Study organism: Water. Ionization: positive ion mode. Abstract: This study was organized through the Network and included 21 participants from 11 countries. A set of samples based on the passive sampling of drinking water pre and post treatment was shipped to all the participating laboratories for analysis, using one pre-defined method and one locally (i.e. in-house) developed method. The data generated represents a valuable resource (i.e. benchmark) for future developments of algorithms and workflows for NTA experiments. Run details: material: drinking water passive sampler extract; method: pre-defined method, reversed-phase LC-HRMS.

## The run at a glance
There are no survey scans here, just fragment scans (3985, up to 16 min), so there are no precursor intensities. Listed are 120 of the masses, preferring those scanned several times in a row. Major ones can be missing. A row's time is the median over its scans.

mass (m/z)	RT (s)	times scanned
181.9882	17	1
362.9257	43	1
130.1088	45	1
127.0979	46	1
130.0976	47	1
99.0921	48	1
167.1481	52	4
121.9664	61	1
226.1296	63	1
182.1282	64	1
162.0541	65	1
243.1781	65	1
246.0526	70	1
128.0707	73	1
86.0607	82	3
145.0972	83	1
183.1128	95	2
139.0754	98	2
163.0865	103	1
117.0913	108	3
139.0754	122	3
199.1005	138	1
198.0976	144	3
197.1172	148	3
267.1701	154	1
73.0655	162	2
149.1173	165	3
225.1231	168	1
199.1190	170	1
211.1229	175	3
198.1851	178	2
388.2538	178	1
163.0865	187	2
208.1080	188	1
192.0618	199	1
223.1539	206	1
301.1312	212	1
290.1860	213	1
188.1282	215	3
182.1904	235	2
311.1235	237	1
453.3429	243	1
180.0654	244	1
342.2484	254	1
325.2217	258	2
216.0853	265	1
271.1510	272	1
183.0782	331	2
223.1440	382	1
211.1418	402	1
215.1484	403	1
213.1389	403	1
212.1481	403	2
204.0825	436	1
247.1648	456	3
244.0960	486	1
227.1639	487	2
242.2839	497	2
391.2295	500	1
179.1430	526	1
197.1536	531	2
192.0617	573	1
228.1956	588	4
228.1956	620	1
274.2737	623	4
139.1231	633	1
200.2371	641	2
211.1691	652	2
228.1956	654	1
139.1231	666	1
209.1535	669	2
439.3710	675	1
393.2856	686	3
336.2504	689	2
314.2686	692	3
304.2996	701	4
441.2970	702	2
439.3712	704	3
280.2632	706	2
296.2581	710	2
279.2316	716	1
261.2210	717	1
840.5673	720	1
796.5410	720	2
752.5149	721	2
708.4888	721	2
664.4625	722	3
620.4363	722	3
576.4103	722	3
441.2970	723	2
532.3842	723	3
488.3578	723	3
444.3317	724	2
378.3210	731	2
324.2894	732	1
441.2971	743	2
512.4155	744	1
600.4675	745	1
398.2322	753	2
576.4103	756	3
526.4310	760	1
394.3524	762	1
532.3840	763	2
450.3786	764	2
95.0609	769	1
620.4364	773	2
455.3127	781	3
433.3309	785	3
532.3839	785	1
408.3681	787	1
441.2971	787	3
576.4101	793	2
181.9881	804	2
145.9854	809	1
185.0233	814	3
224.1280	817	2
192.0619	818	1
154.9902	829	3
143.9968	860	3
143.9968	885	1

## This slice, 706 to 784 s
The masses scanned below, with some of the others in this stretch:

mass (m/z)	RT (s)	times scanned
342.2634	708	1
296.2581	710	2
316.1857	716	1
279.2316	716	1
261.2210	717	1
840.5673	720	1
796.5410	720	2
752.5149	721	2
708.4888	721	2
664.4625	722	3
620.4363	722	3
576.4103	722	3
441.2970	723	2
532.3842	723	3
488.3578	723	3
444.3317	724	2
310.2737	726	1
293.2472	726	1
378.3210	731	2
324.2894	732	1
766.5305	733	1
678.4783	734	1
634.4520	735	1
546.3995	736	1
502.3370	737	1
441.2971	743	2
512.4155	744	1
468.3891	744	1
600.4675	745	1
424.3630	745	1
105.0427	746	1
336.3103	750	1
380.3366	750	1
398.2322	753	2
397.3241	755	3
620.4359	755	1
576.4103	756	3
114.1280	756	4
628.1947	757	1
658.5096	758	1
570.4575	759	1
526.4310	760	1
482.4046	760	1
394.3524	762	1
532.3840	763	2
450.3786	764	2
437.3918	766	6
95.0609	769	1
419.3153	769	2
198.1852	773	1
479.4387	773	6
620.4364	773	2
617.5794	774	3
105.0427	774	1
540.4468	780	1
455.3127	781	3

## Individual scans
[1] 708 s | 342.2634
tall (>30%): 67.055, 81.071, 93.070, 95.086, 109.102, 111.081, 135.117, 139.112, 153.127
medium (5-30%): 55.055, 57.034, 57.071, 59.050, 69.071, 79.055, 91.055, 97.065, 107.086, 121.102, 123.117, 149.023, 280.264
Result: Likely formula C19H32O4 ([M+NH4]+, ion C19H36NO4+).
Assigned peaks:
  280.264 C18H34NO+ (CH2O3 lost)
  153.127 C10H17O+ (C9H19NO3 lost)
  139.112 C9H15O+
  135.117 C10H15+
  123.117 C9H15+
  121.102 C9H13+
  111.081 C7H11O+
  109.102 C8H13+
  107.086 C8H11+
  97.065 C6H9O+
  95.086 C7H11+
  93.070 C7H9+
  91.055 C7H7+
  81.071 C6H9+
  79.055 C6H7+
  69.071 C5H9+
  67.055 C5H7+
  59.050 C3H7O+
  57.071 C4H9+
  57.034 C3H5O+
  55.055 C4H7+

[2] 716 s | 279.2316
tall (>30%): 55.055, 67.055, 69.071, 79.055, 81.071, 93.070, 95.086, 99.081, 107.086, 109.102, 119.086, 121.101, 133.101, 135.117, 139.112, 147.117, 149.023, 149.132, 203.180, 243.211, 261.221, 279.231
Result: The ion is C18H31O2+. Likely class: Fatty Acyls.
Assigned peaks:
  279.231 precursor
  261.221 C18H29O+ (H2O lost)
  243.211 C18H27+ (2 H2O lost)
  203.180 C15H23+ (C3H8O2 lost)
  149.132 C11H17+ (C7H14O2 lost)
  147.117 C11H15+ (C7H16O2 lost)
  139.112 C9H15O+ (C9H16O lost)
  135.117 C10H15+ (C8H16O2 lost)
  133.101 C10H13+ (C8H18O2 lost)
  121.101 C9H13+ (C9H18O2 lost)
  119.086 C9H11+ (C9H20O2 lost)
  109.102 C8H13+ (C10H18O2 lost)
  107.086 C8H11+ (C10H20O2 lost)
  99.081 C6H11O+ (C12H20O lost)
  95.086 C7H11+ (C11H20O2 lost)
  93.070 C7H9+ (C11H22O2 lost)
  81.071 C6H9+ (C12H22O2 lost)
  79.055 C6H7+
  69.071 C5H9+
  67.055 C5H7+
  55.055 C4H7+

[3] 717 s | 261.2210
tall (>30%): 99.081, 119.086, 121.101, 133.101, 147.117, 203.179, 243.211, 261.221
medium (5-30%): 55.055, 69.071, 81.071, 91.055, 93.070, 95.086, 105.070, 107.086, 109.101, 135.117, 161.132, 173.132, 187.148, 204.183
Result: The ion is C18H29O+.
Assigned peaks:
  261.221 precursor
  243.211 C18H27+ (H2O lost)
  203.179 C15H23+ (C3H6O lost)
  187.148 C14H19+ (C4H10O lost)
  173.132 C13H17+ (C5H12O lost)
  161.132 C12H17+ (C6H12O lost)
  147.117 C11H15+ (C7H14O lost)
  135.117 C10H15+ (C8H14O lost)
  133.101 C10H13+ (C8H16O lost)
  121.101 C9H13+ (C9H16O lost)
  119.086 C9H11+ (C9H18O lost)
  109.101 C8H13+ (C10H16O lost)
  107.086 C8H11+ (C10H18O lost)
  105.070 C8H9+ (C10H20O lost)
  99.081 C6H11O+ (C12H18 lost)
  95.086 C7H11+ (C11H18O lost)
  93.070 C7H9+ (C11H20O lost)
  91.055 C7H7+ (C11H22O lost)
  81.071 C6H9+ (C12H20O lost)
  69.071 C5H9+ (C13H20O lost)
  55.055 C4H7+

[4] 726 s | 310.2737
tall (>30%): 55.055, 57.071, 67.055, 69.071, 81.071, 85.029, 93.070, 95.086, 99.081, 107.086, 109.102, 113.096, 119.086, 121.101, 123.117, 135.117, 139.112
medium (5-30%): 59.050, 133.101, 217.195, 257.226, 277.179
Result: Likely formula C19H32O2 ([M+NH4]+, ion C19H36NO2+).
Assigned peaks:
  217.195 C16H25+
  139.112 C9H15O+ (C10H21NO lost)
  135.117 C10H15+ (C9H21NO2 lost)
  133.101 C10H13+
  123.117 C9H15+ (C10H21NO2 lost)
  121.101 C9H13+ (C10H23NO2 lost)
  119.086 C9H11+
  113.096 C7H13O+ (C12H23NO lost)
  109.102 C8H13+
  107.086 C8H11+
  99.081 C6H11O+
  95.086 C7H11+
  93.070 C7H9+
  85.029 C4H5O2+
  81.071 C6H9+
  69.071 C5H9+
  67.055 C5H7+
  59.050 C3H7O+
  57.071 C4H9+
  55.055 C4H7+

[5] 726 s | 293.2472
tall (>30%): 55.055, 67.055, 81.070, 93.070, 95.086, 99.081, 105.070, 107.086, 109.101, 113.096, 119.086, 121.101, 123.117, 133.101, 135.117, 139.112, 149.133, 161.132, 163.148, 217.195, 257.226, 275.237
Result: Comes out with scan 4, and the two masses fit one molecule, C19H32O2, as [M+NH4]+ there and [M+H]+ here. So this ion is probably C19H33O2+.
Assigned peaks:
  275.237 C19H31O+ (H2O lost)
  217.195 C16H25+ (C3H8O2 lost)
  163.148 C12H19+ (C7H14O2 lost)
  161.132 C12H17+ (C7H16O2 lost)
  149.133 C11H17+ (C8H16O2 lost)
  139.112 C9H15O+ (C10H18O lost)
  135.117 C10H15+ (C9H18O2 lost)
  133.101 C10H13+ (C9H20O2 lost)
  123.117 C9H15+ (C10H18O2 lost)
  121.101 C9H13+ (C10H20O2 lost)
  119.086 C9H11+ (C10H22O2 lost)
  113.096 C7H13O+ (C12H20O lost)
  109.101 C8H13+ (C11H20O2 lost)
  107.086 C8H11+ (C11H22O2 lost)
  105.070 C8H9+ (C11H24O2 lost)
  99.081 C6H11O+ (C13H22O lost)
  95.086 C7H11+ (C12H22O2 lost)
  93.070 C7H9+
  81.070 C6H9+
  67.055 C5H7+
  55.055 C4H7+

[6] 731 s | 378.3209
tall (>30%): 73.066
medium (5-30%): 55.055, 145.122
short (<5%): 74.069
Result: The ion is C20H44NO5+.
Assigned peaks:
  145.122 C8H17O2+
  73.066 C4H9O+
  55.055 C4H7+
Candidates, with the chance of each:
  49% 1,6,11,16,21-pentaoxacyclopentacosane, C1CCOCCCCOCCCCOCCCCOCCCCOC1 as [M+NH4]+
  6% 4-[4-[4-[4-(4-aminobutoxy)butoxy]butoxy]butoxy]butan-1-ol, NCCCCOCCCCOCCCCOCCCCOCCCCO as [M+H]+
  45% none of these

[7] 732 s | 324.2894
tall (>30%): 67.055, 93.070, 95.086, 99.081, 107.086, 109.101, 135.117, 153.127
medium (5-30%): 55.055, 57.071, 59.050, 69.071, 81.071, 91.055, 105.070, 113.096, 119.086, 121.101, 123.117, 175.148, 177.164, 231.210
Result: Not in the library, but it fragments like rosiptor (C=C1CCC2C(CN)C(C3(C)CCC(O)CC3CO)CCC12C) offset by +2.0157 = +H2. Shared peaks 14, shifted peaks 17. So [M+H]+ of C20H37NO2. The formula is firmer than the structure.
Assigned peaks:
  177.164 C13H21+ (C7H17NO2 lost)
  175.148 C13H19+
  135.117 C10H15+ (C10H23NO2 lost)
  123.117 C9H15+
  121.101 C9H13+
  119.086 C9H11+
  109.101 C8H13+
  107.086 C8H11+
  105.070 C8H9+
  99.081 C6H11O+
  95.086 C7H11+
  93.070 C7H9+
  91.055 C7H7+
  81.071 C6H9+
  69.071 C5H9+
  67.055 C5H7+
  59.050 C3H7O+
  57.071 C4H9+
  55.055 C4H7+

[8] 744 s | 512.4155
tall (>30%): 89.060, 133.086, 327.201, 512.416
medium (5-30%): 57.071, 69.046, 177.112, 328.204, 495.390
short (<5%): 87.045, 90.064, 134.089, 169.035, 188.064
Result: Likely formula C26H54O8 ([M+NH4]+, ion C26H58NO8+). Likely class: Organooxygen compounds.
Assigned peaks:
  512.416 precursor
  495.390 C26H55O8+ (NH3 lost)
  177.112 C8H17O4+
  169.035 C4H9O7+
  133.086 C6H13O3+
  89.060 C4H9O2+
  57.071 C4H9+

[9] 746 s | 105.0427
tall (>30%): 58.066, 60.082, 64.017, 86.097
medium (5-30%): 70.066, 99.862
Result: No formula scored well. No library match.

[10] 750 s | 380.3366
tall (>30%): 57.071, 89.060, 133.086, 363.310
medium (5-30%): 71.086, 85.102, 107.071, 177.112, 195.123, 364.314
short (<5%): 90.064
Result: Likely 3,6,9,12-Tetraoxatetracosan-1-ol, CCCCCCCCCCCCOCCOCCOCCOCCO or a close isomer (C20H42O5, [M+NH4]+). Likely class: Organooxygen compounds.
Assigned peaks:
  363.310 C20H43O5+ (NH3 lost)
  195.123 C8H19O5+ (C12H27N lost)
  107.071 C4H11O3+
  85.102 C6H13+
  71.086 C5H11+
  57.071 C4H9+

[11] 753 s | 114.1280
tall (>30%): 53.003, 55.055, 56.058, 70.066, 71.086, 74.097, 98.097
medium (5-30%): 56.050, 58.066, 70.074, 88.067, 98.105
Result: Best ion formula, uncertain: C7H16N+.
Assigned peaks:
  98.097 C6H12N+ (CH4 lost)
  74.097 C4H12N+ (C3H4 lost)
  71.086 C5H11+ (C2H5N lost)
  70.066 C4H8N+ (C3H8 lost)
  56.050 C3H6N+ (C4H10 lost)
  55.055 C4H7+ (C3H9N lost)

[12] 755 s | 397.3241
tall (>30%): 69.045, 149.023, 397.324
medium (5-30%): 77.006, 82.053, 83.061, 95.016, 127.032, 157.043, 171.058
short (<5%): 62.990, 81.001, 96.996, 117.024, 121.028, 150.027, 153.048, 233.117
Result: Small ions: 149.023 C8H5O3+, 121.028 C7H5O2+. No formula scored well. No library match.

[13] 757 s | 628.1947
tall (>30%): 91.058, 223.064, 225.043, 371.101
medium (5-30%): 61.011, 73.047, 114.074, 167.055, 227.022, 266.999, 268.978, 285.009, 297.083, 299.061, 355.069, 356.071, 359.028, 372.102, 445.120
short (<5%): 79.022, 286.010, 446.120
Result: Likely siloxane background ion.

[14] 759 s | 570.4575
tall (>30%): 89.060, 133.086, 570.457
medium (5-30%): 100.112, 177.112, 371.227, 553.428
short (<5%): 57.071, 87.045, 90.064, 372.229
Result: Likely formula C29H60O9 ([M+NH4]+, ion C29H64NO9+). Likely class: Organooxygen compounds.
Assigned peaks:
  570.457 precursor
  177.112 C8H17O4+
  133.086 C6H13O3+
  89.060 C4H9O2+
  87.045 C4H7O2+
  57.071 C4H9+
Candidates for C29H60O9 [M+NH4]+, with the chance of each:
  26% CCCCCCCCCCCC(C)OCCOCCOCCOCCOCCOCCOCCOCCO
  14% CCCCCCCCCCCCCOCCOCCOCCOCCOCCOCCOCCOCCO
  4% CCCCCCCCCCC(CC)OCCOCCOCCOCCOCCOCCOCCOCCO (in silico)
  3% CCCCCCC(CCCCCC)OCCOCCOCCOCCOCCOCCOCCOCCO (in silico)
  53% none of these

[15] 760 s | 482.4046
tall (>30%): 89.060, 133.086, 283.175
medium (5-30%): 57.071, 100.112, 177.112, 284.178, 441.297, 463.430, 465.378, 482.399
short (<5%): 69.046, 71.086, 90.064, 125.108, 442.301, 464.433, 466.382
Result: Likely formula C25H52O7 ([M+NH4]+, ion C25H56NO7+). Likely class: Organooxygen compounds.
Assigned peaks:
  283.175 C12H27O7+ (C13H29N lost)
  57.071 C4H9+
Candidates for C25H52O7 [M+NH4]+, with the chance of each:
  28% CCCCCCCCCCCCCOCCOCCOCCOCCOCCOCCO
  6% CCCCCCCCCCCC(C)OCCOCCOCCOCCOCCOCCO (in silico)
  66% none of these

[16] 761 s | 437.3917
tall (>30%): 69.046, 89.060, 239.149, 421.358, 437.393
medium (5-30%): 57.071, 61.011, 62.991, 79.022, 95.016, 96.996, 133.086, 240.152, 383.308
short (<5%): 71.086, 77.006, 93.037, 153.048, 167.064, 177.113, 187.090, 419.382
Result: Small ions: 133.086 C6H13O3+, 89.060 C4H9O2+. No formula scored well. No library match.

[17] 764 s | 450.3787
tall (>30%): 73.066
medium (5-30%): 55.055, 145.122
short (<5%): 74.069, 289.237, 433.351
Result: Likely formula C24H48O6 ([M+NH4]+, ion C24H52NO6+).
Assigned peaks:
  145.122 C8H17O2+
  73.066 C4H9O+
  55.055 C4H7+
Candidates for C24H48O6 [M+NH4]+, with the chance of each:
  48% 1,6,11,16,21,26-hexaoxacyclotriacontane, C1CCOCCCCOCCCCOCCCCOCCCCOCCCCOC1
  52% none of these

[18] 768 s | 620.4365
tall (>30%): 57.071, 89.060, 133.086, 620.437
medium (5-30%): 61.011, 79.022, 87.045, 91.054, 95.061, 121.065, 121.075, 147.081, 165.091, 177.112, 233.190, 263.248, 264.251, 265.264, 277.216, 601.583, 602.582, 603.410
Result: Likely formula C32H58O10 ([M+NH4]+, ion C32H62NO10+).
Assigned peaks:
  620.437 precursor
  603.410 C32H59O10+ (NH3 lost)
  277.216 C18H29O2+
  233.190 C16H25O+
  177.112 C8H17O4+
  165.091 C10H13O2+
  147.081 C10H11O+
  133.086 C6H13O3+
  121.065 C8H9O+
  91.054 C7H7+
  89.060 C4H9O2+
  87.045 C4H7O2+
  57.071 C4H9+
Candidates for C32H58O10 [M+NH4]+, with the chance of each:
  20% Igepal CA, CC(C)(C)CC(C)(C)c1ccc(OCCOCCOCCOCCOCCOCCOCCOCCOCCO)cc1
  16% CCCCCCCCc1ccc(OCCOCCOCCOCCOCCOCCOCCOCCOCCO)cc1
  64% none of these

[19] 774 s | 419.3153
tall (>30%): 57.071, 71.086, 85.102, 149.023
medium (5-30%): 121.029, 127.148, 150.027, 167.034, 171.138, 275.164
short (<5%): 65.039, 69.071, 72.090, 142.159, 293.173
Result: Neutral formula C26H42O4 ([M+H]+); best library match Diisononyl phthalate, SMILES CC(C)CCCCCCOC(=O)c1ccccc1C(=O)OCCCCCCC(C)C. Ambiguous: Maxacalcitol (C=C1C(=CC=C2CCCC3(C)C2CCC3C(C)OCCC(C)(C)O)CC(O)CC1O) fits too.
Assigned peaks:
  149.023 C8H5O3+
  121.029 C7H5O2+
  85.102 C6H13+
  71.086 C5H11+
  57.071 C4H9+

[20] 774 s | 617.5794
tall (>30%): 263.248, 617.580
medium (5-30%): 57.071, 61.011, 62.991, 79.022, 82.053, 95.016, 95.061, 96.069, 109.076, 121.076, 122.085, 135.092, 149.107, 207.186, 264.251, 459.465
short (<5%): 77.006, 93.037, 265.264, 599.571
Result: Precursor loses H2O to 599.571. Small ions: 149.107 C9H13N2+, 135.092 C8H11N2+, 121.076 C7H9N2+, 109.076 C6H9N2+, 95.061 C5H7N2+. Candidate ion formulas, none certain: C40H77N2S+, score 0.11. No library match.

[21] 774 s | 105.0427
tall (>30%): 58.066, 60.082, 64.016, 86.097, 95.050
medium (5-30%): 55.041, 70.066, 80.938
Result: No formula scored well. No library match.

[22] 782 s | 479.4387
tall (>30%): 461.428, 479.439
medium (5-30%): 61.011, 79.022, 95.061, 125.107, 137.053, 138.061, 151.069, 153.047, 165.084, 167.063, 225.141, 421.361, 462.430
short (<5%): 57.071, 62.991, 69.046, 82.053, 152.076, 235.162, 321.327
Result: Small ions: 125.107 C7H13N2+, 95.061 C5H7N2+. No formula scored well. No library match.

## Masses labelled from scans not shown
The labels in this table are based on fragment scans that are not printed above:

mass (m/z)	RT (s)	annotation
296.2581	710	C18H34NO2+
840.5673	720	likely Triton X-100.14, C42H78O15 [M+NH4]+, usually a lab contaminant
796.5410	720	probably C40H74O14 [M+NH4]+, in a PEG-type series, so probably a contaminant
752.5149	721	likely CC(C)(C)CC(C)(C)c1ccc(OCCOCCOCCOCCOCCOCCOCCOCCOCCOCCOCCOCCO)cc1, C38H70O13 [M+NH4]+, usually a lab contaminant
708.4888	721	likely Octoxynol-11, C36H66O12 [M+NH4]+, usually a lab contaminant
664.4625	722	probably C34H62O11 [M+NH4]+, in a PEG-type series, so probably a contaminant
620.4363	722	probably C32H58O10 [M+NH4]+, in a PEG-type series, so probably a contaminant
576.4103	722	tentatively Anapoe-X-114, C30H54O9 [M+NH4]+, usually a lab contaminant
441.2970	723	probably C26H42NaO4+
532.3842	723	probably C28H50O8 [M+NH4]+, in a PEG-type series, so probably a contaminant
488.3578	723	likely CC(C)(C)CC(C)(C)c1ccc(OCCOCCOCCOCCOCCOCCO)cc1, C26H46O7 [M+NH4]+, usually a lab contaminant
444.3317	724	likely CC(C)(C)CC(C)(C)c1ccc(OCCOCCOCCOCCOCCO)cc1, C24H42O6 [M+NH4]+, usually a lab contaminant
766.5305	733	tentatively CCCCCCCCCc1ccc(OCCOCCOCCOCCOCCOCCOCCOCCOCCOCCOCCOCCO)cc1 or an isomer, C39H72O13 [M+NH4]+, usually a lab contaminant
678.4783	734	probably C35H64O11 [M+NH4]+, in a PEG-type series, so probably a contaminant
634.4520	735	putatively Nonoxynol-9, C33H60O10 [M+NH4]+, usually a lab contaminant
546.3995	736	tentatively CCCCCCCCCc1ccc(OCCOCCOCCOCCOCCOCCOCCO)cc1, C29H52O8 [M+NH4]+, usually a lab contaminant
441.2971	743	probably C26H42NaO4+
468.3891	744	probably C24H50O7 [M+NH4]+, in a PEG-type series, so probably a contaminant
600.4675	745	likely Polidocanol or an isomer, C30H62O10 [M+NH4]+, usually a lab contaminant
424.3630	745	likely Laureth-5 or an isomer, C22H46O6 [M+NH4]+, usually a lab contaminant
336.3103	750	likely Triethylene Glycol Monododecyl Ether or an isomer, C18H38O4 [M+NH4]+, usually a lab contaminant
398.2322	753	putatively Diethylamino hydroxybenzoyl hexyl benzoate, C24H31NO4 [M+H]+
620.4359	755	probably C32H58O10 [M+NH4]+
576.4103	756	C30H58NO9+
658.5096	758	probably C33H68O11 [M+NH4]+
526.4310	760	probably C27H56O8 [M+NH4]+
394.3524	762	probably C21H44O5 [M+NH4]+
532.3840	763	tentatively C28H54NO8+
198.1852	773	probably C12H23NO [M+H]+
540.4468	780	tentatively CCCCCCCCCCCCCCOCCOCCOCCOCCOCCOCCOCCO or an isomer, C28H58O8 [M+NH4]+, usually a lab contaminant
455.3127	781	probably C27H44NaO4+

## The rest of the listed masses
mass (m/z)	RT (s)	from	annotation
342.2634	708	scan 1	probably C19H32O4 [M+NH4]+
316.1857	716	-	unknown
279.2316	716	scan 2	C18H31O2+
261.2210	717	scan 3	C18H29O+
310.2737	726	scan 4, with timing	probably [M+NH4]+ of the molecule that gives 293.2472 (C19H32O2)
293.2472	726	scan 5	probably C19H32O2 [M+H]+
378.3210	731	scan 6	C20H44NO5+
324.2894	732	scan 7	probably C20H37NO2 [M+H]+
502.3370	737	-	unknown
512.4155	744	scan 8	probably C26H54O8 [M+NH4]+, in a PEG-type series, so probably a contaminant
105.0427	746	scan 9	unknown
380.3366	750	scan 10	likely 3,6,9,12-Tetraoxatetracosan-1-ol or an isomer, C20H42O5 [M+NH4]+, usually a lab contaminant
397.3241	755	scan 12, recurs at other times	unknown (perhaps background, or a peak's tail)
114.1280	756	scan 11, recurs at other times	tentatively C7H16N+ (perhaps background, or a peak's tail)
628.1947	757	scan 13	probably a siloxane background ion
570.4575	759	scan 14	probably C29H60O9 [M+NH4]+
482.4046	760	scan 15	probably C25H52O7 [M+NH4]+
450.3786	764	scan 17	probably C24H48O6 [M+NH4]+
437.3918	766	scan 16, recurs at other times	unknown (perhaps background, or a peak's tail)
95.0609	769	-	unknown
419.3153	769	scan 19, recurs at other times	putatively Diisononyl phthalate or an isomer, C26H42O4 [M+H]+, usually a lab contaminant (perhaps background, or a peak's tail)
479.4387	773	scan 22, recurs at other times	unknown (perhaps background, or a peak's tail)
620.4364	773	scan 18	probably C32H58O10 [M+NH4]+
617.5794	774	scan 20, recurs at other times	unknown (perhaps background, or a peak's tail)
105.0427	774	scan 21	unknown

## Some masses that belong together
- At 726 s, 2 masses probably come from one molecule, C19H32O2: 293.2472 [M+H]+ and 310.2737 [M+NH4]+.